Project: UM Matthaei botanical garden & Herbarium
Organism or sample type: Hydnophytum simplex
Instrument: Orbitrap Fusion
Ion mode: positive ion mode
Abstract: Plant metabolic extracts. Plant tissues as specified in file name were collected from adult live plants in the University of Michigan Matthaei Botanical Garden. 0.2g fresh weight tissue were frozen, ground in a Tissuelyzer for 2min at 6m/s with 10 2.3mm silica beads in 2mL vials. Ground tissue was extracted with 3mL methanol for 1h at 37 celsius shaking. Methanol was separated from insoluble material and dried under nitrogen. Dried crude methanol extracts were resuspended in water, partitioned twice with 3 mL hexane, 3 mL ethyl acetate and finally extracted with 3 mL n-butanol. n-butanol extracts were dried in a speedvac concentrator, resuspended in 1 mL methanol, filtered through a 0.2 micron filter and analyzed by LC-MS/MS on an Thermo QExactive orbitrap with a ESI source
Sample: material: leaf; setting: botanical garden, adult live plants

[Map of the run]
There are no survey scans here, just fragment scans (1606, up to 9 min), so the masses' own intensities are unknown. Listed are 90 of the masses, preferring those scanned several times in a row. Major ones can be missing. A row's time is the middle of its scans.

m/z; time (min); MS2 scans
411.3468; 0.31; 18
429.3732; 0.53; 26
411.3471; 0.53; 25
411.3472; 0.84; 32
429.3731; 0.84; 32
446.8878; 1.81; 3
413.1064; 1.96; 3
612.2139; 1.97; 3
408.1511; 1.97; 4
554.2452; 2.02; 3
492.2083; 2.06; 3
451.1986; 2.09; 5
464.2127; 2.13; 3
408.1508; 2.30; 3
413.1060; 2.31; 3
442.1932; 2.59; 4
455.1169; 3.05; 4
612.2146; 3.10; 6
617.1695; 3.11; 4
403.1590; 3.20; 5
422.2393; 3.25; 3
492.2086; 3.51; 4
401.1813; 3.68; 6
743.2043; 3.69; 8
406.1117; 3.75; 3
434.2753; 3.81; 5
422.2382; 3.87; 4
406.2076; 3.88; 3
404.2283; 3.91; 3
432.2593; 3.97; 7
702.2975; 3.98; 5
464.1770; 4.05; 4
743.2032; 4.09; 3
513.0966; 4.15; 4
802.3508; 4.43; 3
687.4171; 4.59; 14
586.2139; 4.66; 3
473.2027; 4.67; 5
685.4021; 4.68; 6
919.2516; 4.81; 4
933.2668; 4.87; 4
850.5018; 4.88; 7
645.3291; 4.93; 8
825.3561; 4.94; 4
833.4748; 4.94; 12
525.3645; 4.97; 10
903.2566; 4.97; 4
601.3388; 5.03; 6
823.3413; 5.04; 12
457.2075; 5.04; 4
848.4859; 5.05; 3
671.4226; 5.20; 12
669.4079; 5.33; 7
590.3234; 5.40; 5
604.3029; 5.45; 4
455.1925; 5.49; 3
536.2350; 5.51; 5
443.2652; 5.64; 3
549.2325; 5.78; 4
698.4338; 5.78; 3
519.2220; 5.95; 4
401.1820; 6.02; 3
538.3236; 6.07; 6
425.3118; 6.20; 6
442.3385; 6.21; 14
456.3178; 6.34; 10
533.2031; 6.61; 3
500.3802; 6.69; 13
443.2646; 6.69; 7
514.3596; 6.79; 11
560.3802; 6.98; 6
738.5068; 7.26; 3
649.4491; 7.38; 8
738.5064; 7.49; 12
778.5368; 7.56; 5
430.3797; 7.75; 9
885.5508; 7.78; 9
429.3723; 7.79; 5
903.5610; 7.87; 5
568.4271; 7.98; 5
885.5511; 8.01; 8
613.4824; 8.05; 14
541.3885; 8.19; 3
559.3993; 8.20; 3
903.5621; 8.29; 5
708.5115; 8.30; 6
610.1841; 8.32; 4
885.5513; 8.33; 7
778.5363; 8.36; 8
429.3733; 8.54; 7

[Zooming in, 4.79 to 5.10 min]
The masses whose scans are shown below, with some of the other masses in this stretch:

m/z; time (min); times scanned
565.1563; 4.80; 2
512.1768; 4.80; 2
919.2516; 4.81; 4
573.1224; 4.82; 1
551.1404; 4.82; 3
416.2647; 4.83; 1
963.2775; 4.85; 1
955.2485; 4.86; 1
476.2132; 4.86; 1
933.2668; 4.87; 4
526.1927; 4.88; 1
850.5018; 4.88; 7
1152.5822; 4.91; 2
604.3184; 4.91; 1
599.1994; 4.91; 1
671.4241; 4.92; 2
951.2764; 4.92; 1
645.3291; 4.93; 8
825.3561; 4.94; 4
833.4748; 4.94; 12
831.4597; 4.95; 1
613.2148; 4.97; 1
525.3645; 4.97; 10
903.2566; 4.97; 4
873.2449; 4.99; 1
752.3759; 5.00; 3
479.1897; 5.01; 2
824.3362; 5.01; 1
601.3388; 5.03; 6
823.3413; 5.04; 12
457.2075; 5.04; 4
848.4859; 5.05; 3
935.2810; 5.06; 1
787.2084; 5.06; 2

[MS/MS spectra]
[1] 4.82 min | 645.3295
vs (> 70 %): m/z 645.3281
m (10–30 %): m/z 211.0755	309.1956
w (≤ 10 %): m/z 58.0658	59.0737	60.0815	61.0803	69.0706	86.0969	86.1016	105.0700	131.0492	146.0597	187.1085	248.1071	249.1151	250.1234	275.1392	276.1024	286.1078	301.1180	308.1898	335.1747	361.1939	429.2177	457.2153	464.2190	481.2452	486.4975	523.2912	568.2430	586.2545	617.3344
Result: Ion formula probably C36H45N4O7+. A better scan would help confirm this. Confidence 0.76.
Peak formulas, by exact mass:
- 58.0658 C3H8N+
- 60.0815 C3H10N+
- 69.0706 C5H9+
- 86.0969 C5H12N+
- 105.0700 C8H9+
- 131.0492 C9H7O+
- 146.0597 C9H8NO+
- 187.1085 C8H15N2O3+
- 211.0755 C14H11O2+
- 248.1071 C17H14NO+
- 249.1151 C17H15NO+•
- 250.1234 C17H16NO+
- 275.1392 C15H19N2O3+
- 276.1024 C18H14NO2+
- 286.1078 C16H16NO4+
- 301.1180 C16H17N2O4+
- 308.1898 C20H24N2O+•
- 309.1956 C20H25N2O+
- 335.1747 C21H23N2O2+
- 361.1939 C28H25+
- 429.2177 C27H29N2O3+
- 457.2153 C33H29O2+
- 464.2190 C26H30N3O5+
- 481.2452 C26H33N4O5+
- 523.2912 C29H39N4O5+
- 568.2430 C33H34N3O6+
- 586.2545 C33H36N3O7+ (loss of C3H9N)
- 617.3344 C35H45N4O6+ (loss of CO)
- 645.3281 C36H45N4O7+ (precursor)

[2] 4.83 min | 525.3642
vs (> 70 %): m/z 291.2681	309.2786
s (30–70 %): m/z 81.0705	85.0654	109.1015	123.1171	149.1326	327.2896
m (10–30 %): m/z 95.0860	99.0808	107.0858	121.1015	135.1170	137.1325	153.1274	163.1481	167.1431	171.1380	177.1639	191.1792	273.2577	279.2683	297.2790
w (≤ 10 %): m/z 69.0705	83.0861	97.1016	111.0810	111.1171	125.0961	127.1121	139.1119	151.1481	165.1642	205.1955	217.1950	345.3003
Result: Ion C26H53O10+, likely [M+H]+ of C26H52O10; structure open. A better scan would help confirm this. Confidence 0.78.
Peak formulas, by exact mass:
- 69.0705 C5H9+
- 81.0705 C6H9+
- 83.0861 C6H11+
- 85.0654 C5H9O+
- 95.0860 C7H11+
- 97.1016 C7H13+
- 99.0808 C6H11O+
- 107.0858 C8H11+
- 109.1015 C8H13+
- 111.0810 C7H11O+
- 111.1171 C8H15+
- 121.1015 C9H13+
- 123.1171 C9H15+
- 125.0961 C8H13O+
- 127.1121 C8H15O+
- 135.1170 C10H15+
- 137.1325 C10H17+
- 139.1119 C9H15O+
- 149.1326 C11H17+
- 151.1481 C11H19+
- 153.1274 C10H17O+
- 163.1481 C12H19+
- 165.1642 C12H21+
- 167.1431 C11H19O+
- 171.1380 C10H19O2+
- 177.1639 C13H21+
- 191.1792 C14H23+
- 205.1955 C15H25+
- 217.1950 C16H25+
- 273.2577 C20H33+
- 279.2683 C19H35O+
- 297.2790 C19H37O2+
- 327.2896 C20H39O3+
- 345.3003 C20H41O4+

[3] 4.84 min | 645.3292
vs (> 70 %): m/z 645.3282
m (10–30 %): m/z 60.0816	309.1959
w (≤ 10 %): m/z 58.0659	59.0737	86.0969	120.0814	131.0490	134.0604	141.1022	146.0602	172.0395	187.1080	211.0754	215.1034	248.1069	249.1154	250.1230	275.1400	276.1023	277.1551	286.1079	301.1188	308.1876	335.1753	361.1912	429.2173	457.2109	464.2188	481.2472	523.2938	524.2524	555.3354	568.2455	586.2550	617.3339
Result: Ion formula probably C36H45N4O7+. A better scan would help confirm this. Confidence 0.75.
Peak formulas, by exact mass:
- 58.0659 C3H8N+
- 60.0816 C3H10N+
- 86.0969 C5H12N+
- 120.0814 C8H10N+
- 131.0490 C9H7O+
- 134.0604 C8H8NO+
- 141.1022 C7H13N2O+
- 146.0602 C9H8NO+
- 172.0395 C10H6NO2+
- 187.1080 C8H15N2O3+
- 211.0754 C14H11O2+
- 215.1034 C9H15N2O4+
- 248.1069 C17H14NO+
- 249.1154 C17H15NO+•
- 250.1230 C17H16NO+
- 275.1400 C15H19N2O3+
- 276.1023 C18H14NO2+
- 277.1551 C15H21N2O3+
- 286.1079 C16H16NO4+
- 301.1188 C16H17N2O4+
- 308.1876 C20H24N2O+•
- 309.1959 C20H25N2O+
- 335.1753 C21H23N2O2+
- 361.1912 C23H25N2O2+
- 429.2173 C27H29N2O3+
- 464.2188 C26H30N3O5+
- 555.3354 C34H43N4O3+ (loss of C2H2O4)
- 568.2455 C33H34N3O6+
- 586.2550 C33H36N3O7+ (loss of C3H9N)
- 617.3339 C35H45N4O6+ (loss of CO)
- 645.3282 C36H45N4O7+ (precursor)

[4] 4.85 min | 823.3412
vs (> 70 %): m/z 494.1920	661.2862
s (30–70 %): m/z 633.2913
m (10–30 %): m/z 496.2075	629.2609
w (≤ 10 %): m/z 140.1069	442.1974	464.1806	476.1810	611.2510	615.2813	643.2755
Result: Ion C41H51N4O14+, likely [M+H]+ of C41H50N4O14; structure open. A better scan would help confirm this. Confidence 0.72.
Peak formulas, by exact mass:
- 140.1069 C8H14NO+
- 442.1974 C23H28N3O6+
- 476.1810 C26H26N3O6+
- 494.1920 C26H28N3O7+
- 496.2075 C26H30N3O7+
Possible structures (probability):
- COC(=O)C1C(=O)c2c([nH]c(Cc3[nH]c(C=O)c(C)c3CCOC3OC(CO)C(O)C(O)C3O)c2C)C1c1[nH]c(CC2NC(=O)C(C(O)CO)=C2C)c(C)c1CCC(=O)O as [M+H-H2O]+: 0.07
- COC(=O)C1C(=O)c2c([nH]c(Cc3[nH]c(C=O)c(C)c3CCOC3OC(CO)C(O)C(O)C3O)c2C)C1c1[nH]c(CC2NC(=O)C(C3CO3)=C2C)c(C)c1CCC(=O)O as [M+H]+ (in silico): 0.05
- COC(=O)C1C(=O)c2c([nH]c(Cc3[nH]c(C=O)c(C)c3CCOC3OC(CO)C(O)C(O)C3O)c2C)C1c1[nH]c(C=C2NC(=O)C(CCO)=C2C)c(C)c1CCC(=O)O as [M+H]+ (in silico): 0.04
- none of these: 0.84

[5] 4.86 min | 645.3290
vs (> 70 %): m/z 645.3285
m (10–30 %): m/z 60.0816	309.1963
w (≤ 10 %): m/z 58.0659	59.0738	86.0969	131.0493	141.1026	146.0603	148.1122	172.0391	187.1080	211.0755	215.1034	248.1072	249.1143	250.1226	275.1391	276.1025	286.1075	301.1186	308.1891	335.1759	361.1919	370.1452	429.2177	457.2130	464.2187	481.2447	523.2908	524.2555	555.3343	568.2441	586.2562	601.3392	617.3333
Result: Ion formula probably C36H45N4O7+. A better scan would help confirm this. Confidence 0.76.
Peak formulas, by exact mass:
- 58.0659 C3H8N+
- 60.0816 C3H10N+
- 86.0969 C5H12N+
- 131.0493 C9H7O+
- 141.1026 C7H13N2O+
- 146.0603 C9H8NO+
- 148.1122 C10H14N+
- 172.0391 C10H6NO2+
- 187.1080 C8H15N2O3+
- 211.0755 C14H11O2+
- 215.1034 C9H15N2O4+
- 248.1072 C17H14NO+
- 249.1143 C15H13N4+
- 250.1226 C17H16NO+
- 275.1391 C15H19N2O3+
- 276.1025 C18H14NO2+
- 286.1075 C16H16NO4+
- 301.1186 C16H17N2O4+
- 308.1891 C20H24N2O+•
- 309.1963 C20H25N2O+
- 335.1759 C21H23N2O2+
- 361.1919 C23H25N2O2+
- 370.1452 C24H20NO3+
- 429.2177 C27H29N2O3+
- 457.2130 C28H29N2O4+
- 464.2187 C26H30N3O5+
- 481.2447 C26H33N4O5+
- 523.2908 C29H39N4O5+
- 524.2555 C32H34N3O4+
- 555.3343 C34H43N4O3+ (loss of C2H2O4)
- 568.2441 C33H34N3O6+
- 586.2562 C33H36N3O7+ (loss of C3H9N)
- 601.3392 C35H45N4O5+ (loss of CO2)
- 617.3333 C35H45N4O6+ (loss of CO)
- 645.3285 C36H45N4O7+ (precursor)

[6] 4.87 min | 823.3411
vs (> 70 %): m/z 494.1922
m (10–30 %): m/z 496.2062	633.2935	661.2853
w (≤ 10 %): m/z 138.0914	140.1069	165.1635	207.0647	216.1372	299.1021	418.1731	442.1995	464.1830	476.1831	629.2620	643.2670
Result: Ion C41H51N4O14+, likely [M+H]+ of C41H50N4O14; structure open. A better scan would help confirm this. Confidence 0.79.
Peak formulas, by exact mass:
- 138.0914 C8H12NO+
- 140.1069 C8H14NO+
- 207.0647 C11H11O4+
- 299.1021 C16H15N2O4+
- 464.1830 C25H26N3O6+
- 476.1831 C26H26N3O6+
- 494.1922 C26H28N3O7+

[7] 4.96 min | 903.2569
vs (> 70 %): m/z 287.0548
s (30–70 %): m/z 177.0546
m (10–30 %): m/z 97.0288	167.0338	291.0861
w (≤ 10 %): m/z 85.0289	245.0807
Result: Ion formula C42H47O22+; adduct and structure open. Confidence 0.97.
Peak formulas, by exact mass:
- 97.0288 C5H5O2+
- 167.0338 C8H7O4+
- 177.0546 C10H9O3+
- 245.0807 C14H13O4+
- 287.0548 C15H11O6+
- 291.0861 C15H15O6+

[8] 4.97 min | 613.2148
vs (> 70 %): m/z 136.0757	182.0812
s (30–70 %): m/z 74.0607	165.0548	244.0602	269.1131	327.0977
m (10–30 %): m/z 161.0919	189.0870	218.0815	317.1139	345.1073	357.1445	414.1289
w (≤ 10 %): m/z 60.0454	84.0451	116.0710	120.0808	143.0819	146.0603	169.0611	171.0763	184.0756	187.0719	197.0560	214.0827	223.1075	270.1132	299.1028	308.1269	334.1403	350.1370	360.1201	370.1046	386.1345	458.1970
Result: Ion formula probably C28H37O15+. A better scan would help confirm this. Much of the strong signal is not assigned to this ion.

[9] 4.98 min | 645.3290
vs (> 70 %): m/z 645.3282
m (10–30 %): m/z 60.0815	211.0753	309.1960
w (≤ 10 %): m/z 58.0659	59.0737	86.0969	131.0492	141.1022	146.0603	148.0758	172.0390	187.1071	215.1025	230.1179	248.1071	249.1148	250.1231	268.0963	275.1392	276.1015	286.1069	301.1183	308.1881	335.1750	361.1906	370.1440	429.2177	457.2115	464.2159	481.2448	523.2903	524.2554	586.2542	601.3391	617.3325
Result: Ion formula probably C36H45N4O7+. A better scan would help confirm this. Confidence 0.76.
Peak formulas, by exact mass:
- 58.0659 C3H8N+
- 60.0815 C3H10N+
- 86.0969 C5H12N+
- 131.0492 C9H7O+
- 141.1022 C7H13N2O+
- 146.0603 C9H8NO+
- 148.0758 C9H10NO+
- 172.0390 C10H6NO2+
- 187.1071 C8H15N2O3+
- 211.0753 C14H11O2+
- 215.1025 C9H15N2O4+
- 230.1179 C14H16NO2+
- 248.1071 C17H14NO+
- 250.1231 C17H16NO+
- 268.0963 C16H14NO3+
- 275.1392 C15H19N2O3+
- 276.1015 C18H14NO2+
- 286.1069 C16H16NO4+
- 301.1183 C16H17N2O4+
- 308.1881 C20H24N2O+•
- 309.1960 C20H25N2O+
- 335.1750 C21H23N2O2+
- 361.1906 C23H25N2O2+
- 370.1440 C24H20NO3+
- 429.2177 C27H29N2O3+
- 457.2115 C28H29N2O4+
- 481.2448 C26H33N4O5+
- 523.2903 C29H39N4O5+
- 524.2554 C32H34N3O4+
- 586.2542 C33H36N3O7+ (loss of C3H9N)
- 601.3391 C35H45N4O5+ (loss of CO2)
- 617.3325 C35H45N4O6+ (loss of CO)
- 645.3282 C36H45N4O7+ (precursor)

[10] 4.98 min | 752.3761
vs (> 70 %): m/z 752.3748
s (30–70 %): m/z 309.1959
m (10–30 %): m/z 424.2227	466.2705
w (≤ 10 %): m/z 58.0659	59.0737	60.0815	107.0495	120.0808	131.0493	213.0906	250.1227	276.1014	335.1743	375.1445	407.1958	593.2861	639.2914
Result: Low-mass fragments fit 107.0495 C7H7O+, 60.0815 C3H10N+, 58.0659 C3H8N+. Formula: undetermined. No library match.

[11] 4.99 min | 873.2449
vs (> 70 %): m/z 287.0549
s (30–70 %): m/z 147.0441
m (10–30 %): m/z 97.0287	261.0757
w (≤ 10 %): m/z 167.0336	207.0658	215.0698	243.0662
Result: Ion formula C41H45O21+; adduct and structure open. Confidence 1.00. Likely class: Flavonoids.
Peak formulas, by exact mass:
- 97.0287 C5H5O2+
- 147.0441 C9H7O2+
- 167.0336 C8H7O4+
- 215.0698 C13H11O3+
- 261.0757 C14H13O5+
- 287.0549 C15H11O6+

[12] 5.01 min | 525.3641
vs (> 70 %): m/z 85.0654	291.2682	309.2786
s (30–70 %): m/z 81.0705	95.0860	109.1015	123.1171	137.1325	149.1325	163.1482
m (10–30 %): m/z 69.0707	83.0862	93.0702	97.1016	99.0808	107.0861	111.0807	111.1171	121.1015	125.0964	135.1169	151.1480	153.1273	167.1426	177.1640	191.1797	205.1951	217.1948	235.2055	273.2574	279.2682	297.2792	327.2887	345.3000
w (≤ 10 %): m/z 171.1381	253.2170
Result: Mass differences fit C6H12O6 to 345.3000. Low-mass fragments fit 163.1482 C12H19+, 151.1480 C11H19+, 149.1325 C11H17+, 137.1325 C10H17+, 135.1169 C10H15+, 125.0964 C8H13O+, 123.1171 C9H15+, 121.1015 C9H13+, 111.1171 C8H15+, 111.0807 C7H11O+, 109.1015 C8H13+, 107.0861 C8H11+, 99.0808 C6H11O+, 97.1016 C7H13+, 95.0860 C7H11+, 93.0702 C7H9+, 85.0654 C5H9O+, 83.0862 C6H11+, 81.0705 C6H9+, 69.0707 C5H9+. Formula: undetermined. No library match.

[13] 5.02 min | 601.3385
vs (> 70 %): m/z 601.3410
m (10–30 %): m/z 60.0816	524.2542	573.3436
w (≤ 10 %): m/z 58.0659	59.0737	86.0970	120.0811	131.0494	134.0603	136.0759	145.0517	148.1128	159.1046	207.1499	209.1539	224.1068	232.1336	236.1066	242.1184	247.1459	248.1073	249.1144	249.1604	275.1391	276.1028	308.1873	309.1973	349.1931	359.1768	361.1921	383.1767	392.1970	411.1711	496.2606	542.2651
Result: Mass differences fit CO to 573.3436, C3H9N to 542.2651. Low-mass fragments fit 136.0759 C8H10NO+, 86.0970 C5H12N+, 60.0816 C3H10N+, 58.0659 C3H8N+. Possible markers: 86.0970 (leucine or isoleucine immonium). Formula: undetermined. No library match.

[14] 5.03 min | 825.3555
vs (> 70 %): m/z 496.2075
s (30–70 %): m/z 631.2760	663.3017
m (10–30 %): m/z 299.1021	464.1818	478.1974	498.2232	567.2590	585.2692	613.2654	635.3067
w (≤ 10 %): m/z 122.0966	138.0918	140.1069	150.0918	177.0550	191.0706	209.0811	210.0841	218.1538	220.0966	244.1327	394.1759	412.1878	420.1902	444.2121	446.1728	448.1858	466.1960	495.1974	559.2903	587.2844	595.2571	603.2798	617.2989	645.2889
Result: Ion C41H53N4O14+, likely [M+H]+ of C41H52N4O14; structure open. Confidence 0.98. Likely class: Tetrapyrroles and derivatives.
Peak formulas, by exact mass:
- 122.0966 C8H12N+
- 138.0918 C8H12NO+
- 140.1069 C8H14NO+
- 177.0550 C10H9O3+
- 191.0706 C11H11O3+
- 209.0811 C11H13O4+
- 218.1538 C14H20NO+
- 220.0966 C12H14NO3+
- 244.1327 C15H18NO2+
- 299.1021 C16H15N2O4+
- 394.1759 C22H24N3O4+
- 444.2121 C23H30N3O6+
- 464.1818 C25H26N3O6+
- 466.1960 C25H28N3O6+
- 478.1974 C26H28N3O6+
- 496.2075 C26H30N3O7+
- 498.2232 C26H32N3O7+

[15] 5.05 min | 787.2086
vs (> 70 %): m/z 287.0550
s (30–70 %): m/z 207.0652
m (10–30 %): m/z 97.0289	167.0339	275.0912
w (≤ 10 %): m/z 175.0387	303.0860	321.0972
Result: Ion formula C37H39O19+; adduct and structure open. Confidence 0.98. Likely class: Flavonoids.
Peak formulas, by exact mass:
- 97.0289 C5H5O2+
- 167.0339 C8H7O4+
- 175.0387 C10H7O3+
- 207.0652 C11H11O4+
- 275.0912 C15H15O5+
- 287.0550 C15H11O6+
- 321.0972 C16H17O7+

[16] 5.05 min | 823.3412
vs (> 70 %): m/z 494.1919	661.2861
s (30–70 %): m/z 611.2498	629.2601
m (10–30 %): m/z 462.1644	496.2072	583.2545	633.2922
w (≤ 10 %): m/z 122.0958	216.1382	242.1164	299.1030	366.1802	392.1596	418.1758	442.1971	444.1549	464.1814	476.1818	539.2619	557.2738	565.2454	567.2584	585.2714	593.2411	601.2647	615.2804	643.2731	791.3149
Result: Ion C41H51N4O14+, likely [M+H]+ of C41H50N4O14; structure open. Confidence 0.97. Likely class: Tetrapyrroles and derivatives.
Peak formulas, by exact mass:
- 216.1382 C14H18NO+
- 366.1802 C21H24N3O3+
- 418.1758 C24H24N3O4+
- 442.1971 C23H28N3O6+
- 444.1549 C25H22N3O5+
- 464.1814 C25H26N3O6+
- 476.1818 C26H26N3O6+
- 494.1919 C26H28N3O7+
- 496.2072 C26H30N3O7+

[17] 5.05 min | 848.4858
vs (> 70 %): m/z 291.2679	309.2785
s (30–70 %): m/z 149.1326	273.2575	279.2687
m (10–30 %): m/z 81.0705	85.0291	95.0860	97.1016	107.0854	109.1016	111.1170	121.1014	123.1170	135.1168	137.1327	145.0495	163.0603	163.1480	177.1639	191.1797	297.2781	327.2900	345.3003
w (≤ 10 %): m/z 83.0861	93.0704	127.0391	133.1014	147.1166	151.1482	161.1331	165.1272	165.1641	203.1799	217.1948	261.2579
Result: Best formula C38H70O19 as [M+NH4]+; not identified further.
Peak formulas, by exact mass:
- 81.0705 C6H9+
- 83.0861 C6H11+
- 85.0291 C4H5O2+
- 93.0704 C7H9+
- 95.0860 C7H11+
- 97.1016 C7H13+
- 107.0854 C8H11+
- 109.1016 C8H13+
- 111.1170 C8H15+
- 121.1014 C9H13+
- 123.1170 C9H15+
- 127.0391 C6H7O3+
- 133.1014 C10H13+
- 135.1168 C10H15+
- 137.1327 C10H17+
- 145.0495 C6H9O4+
- 147.1166 C11H15+
- 149.1326 C11H17+
- 151.1482 C11H19+
- 161.1331 C12H17+
- 163.0603 C6H11O5+
- 163.1480 C12H19+
- 165.1272 C11H17O+
- 165.1641 C12H21+
- 177.1639 C13H21+
- 191.1797 C14H23+
- 203.1799 C15H23+
- 217.1948 C16H25+
- 261.2579 C19H33+
- 273.2575 C20H33+
- 279.2687 C19H35O+
- 291.2679 C20H35O+
- 297.2781 C19H37O2+
- 309.2785 C20H37O2+
- 327.2900 C20H39O3+
- 345.3003 C20H41O4+

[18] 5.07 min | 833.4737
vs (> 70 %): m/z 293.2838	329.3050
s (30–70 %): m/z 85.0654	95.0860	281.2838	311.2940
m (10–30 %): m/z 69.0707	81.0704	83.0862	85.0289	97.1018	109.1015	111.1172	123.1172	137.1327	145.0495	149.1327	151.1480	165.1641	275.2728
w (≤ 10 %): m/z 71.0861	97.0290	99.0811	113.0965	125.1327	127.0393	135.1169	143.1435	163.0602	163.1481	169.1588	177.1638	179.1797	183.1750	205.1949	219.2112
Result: Ion formula C38H73O19+; adduct and structure open. Confidence 0.94. Likely class: Fatty Acyls.
Peak formulas, by exact mass:
- 69.0707 C5H9+
- 71.0861 C5H11+
- 81.0704 C6H9+
- 83.0862 C6H11+
- 85.0289 C4H5O2+
- 85.0654 C5H9O+
- 95.0860 C7H11+
- 97.0290 C5H5O2+
- 97.1018 C7H13+
- 99.0811 C6H11O+
- 109.1015 C8H13+
- 111.1172 C8H15+
- 113.0965 C7H13O+
- 123.1172 C9H15+
- 125.1327 C9H17+
- 127.0393 C6H7O3+
- 135.1169 C10H15+
- 137.1327 C10H17+
- 143.1435 C9H19O+
- 145.0495 C6H9O4+
- 149.1327 C11H17+
- 151.1480 C11H19+
- 163.0602 C6H11O5+
- 163.1481 C12H19+
- 165.1641 C12H21+
- 169.1588 C11H21O+
- 177.1638 C13H21+
- 179.1797 C13H23+
- 183.1750 C12H23O+
- 205.1949 C15H25+
- 219.2112 C16H27+
- 275.2728 C20H35+
- 281.2838 C19H37O+
- 293.2838 C20H37O+
- 311.2940 C20H39O2+
- 329.3050 C20H41O3+

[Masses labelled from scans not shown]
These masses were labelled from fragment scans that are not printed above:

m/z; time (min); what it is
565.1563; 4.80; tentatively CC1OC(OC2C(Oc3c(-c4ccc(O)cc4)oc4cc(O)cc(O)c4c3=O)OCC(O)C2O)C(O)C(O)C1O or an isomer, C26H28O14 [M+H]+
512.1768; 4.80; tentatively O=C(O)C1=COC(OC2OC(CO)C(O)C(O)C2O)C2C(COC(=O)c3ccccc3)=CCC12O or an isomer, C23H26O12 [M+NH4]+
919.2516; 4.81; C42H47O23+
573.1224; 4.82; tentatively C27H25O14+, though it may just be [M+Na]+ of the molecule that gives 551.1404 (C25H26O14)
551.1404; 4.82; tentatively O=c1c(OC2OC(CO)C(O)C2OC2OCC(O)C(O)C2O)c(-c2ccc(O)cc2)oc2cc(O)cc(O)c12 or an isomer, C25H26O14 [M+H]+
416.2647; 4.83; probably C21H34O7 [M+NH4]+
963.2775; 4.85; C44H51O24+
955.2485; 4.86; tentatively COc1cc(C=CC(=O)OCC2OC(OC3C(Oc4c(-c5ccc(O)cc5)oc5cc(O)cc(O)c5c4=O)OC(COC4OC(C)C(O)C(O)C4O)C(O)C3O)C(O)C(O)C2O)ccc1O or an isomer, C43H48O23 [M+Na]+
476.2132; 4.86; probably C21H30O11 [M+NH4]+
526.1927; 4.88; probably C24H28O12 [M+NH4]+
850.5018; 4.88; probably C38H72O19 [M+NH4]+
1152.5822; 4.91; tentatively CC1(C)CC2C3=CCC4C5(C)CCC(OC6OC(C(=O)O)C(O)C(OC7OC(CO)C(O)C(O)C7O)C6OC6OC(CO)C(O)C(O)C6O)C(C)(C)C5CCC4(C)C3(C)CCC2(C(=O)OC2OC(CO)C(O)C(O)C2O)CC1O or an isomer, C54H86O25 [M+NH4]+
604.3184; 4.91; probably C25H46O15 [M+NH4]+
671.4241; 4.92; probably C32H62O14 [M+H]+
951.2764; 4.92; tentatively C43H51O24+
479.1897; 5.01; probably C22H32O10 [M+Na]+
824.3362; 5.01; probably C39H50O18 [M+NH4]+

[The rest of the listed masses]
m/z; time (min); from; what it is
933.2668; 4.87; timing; probably [M+H]+ of the molecule that gives 955.2485 (C43H48O23)
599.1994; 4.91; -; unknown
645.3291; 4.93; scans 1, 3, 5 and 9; tentatively C36H45N4O7+
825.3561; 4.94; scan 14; probably C41H52N4O14 [M+H]+
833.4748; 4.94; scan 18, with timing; probably [M+H]+ of the molecule that gives 850.5018 (C38H72O19)
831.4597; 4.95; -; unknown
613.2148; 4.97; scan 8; tentatively C28H37O15+ (the spectrum may be mixed)
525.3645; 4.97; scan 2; probably C26H52O10 [M+H]+
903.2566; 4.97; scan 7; C42H47O22+
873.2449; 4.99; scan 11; C41H45O21+
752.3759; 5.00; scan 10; unknown
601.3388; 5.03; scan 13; unknown
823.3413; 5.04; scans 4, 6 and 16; probably C41H50N4O14 [M+H]+
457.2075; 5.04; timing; probably [M+H]+ of the molecule that gives 479.1897 (C22H32O10)
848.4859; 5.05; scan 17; probably C38H70O19 [M+NH4]+
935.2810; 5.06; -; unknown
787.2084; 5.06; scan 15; C37H39O19+

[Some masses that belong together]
- At 4.86 min, 2 masses probably come from one molecule, tentatively COc1cc(C=CC(=O)OCC2OC(OC3C(Oc4c(-c5ccc(O)cc5)oc5cc(O)cc(O)c5c4=O)OC(COC4OC(C)C(O)C(O)C4O)C(O)C3O)C(O)C(O)C2O)ccc1O or an isomer (C43H48O23): 955.2485 [M+Na]+ and 933.2668 [M+H]+.
- At 4.88 min, 2 masses probably come from one molecule, C38H72O19: 850.5018 [M+NH4]+ and 833.4748 [M+H]+.
- At 5.01 min, 2 masses probably come from one molecule, C22H32O10: 479.1897 [M+Na]+ and 457.2075 [M+H]+.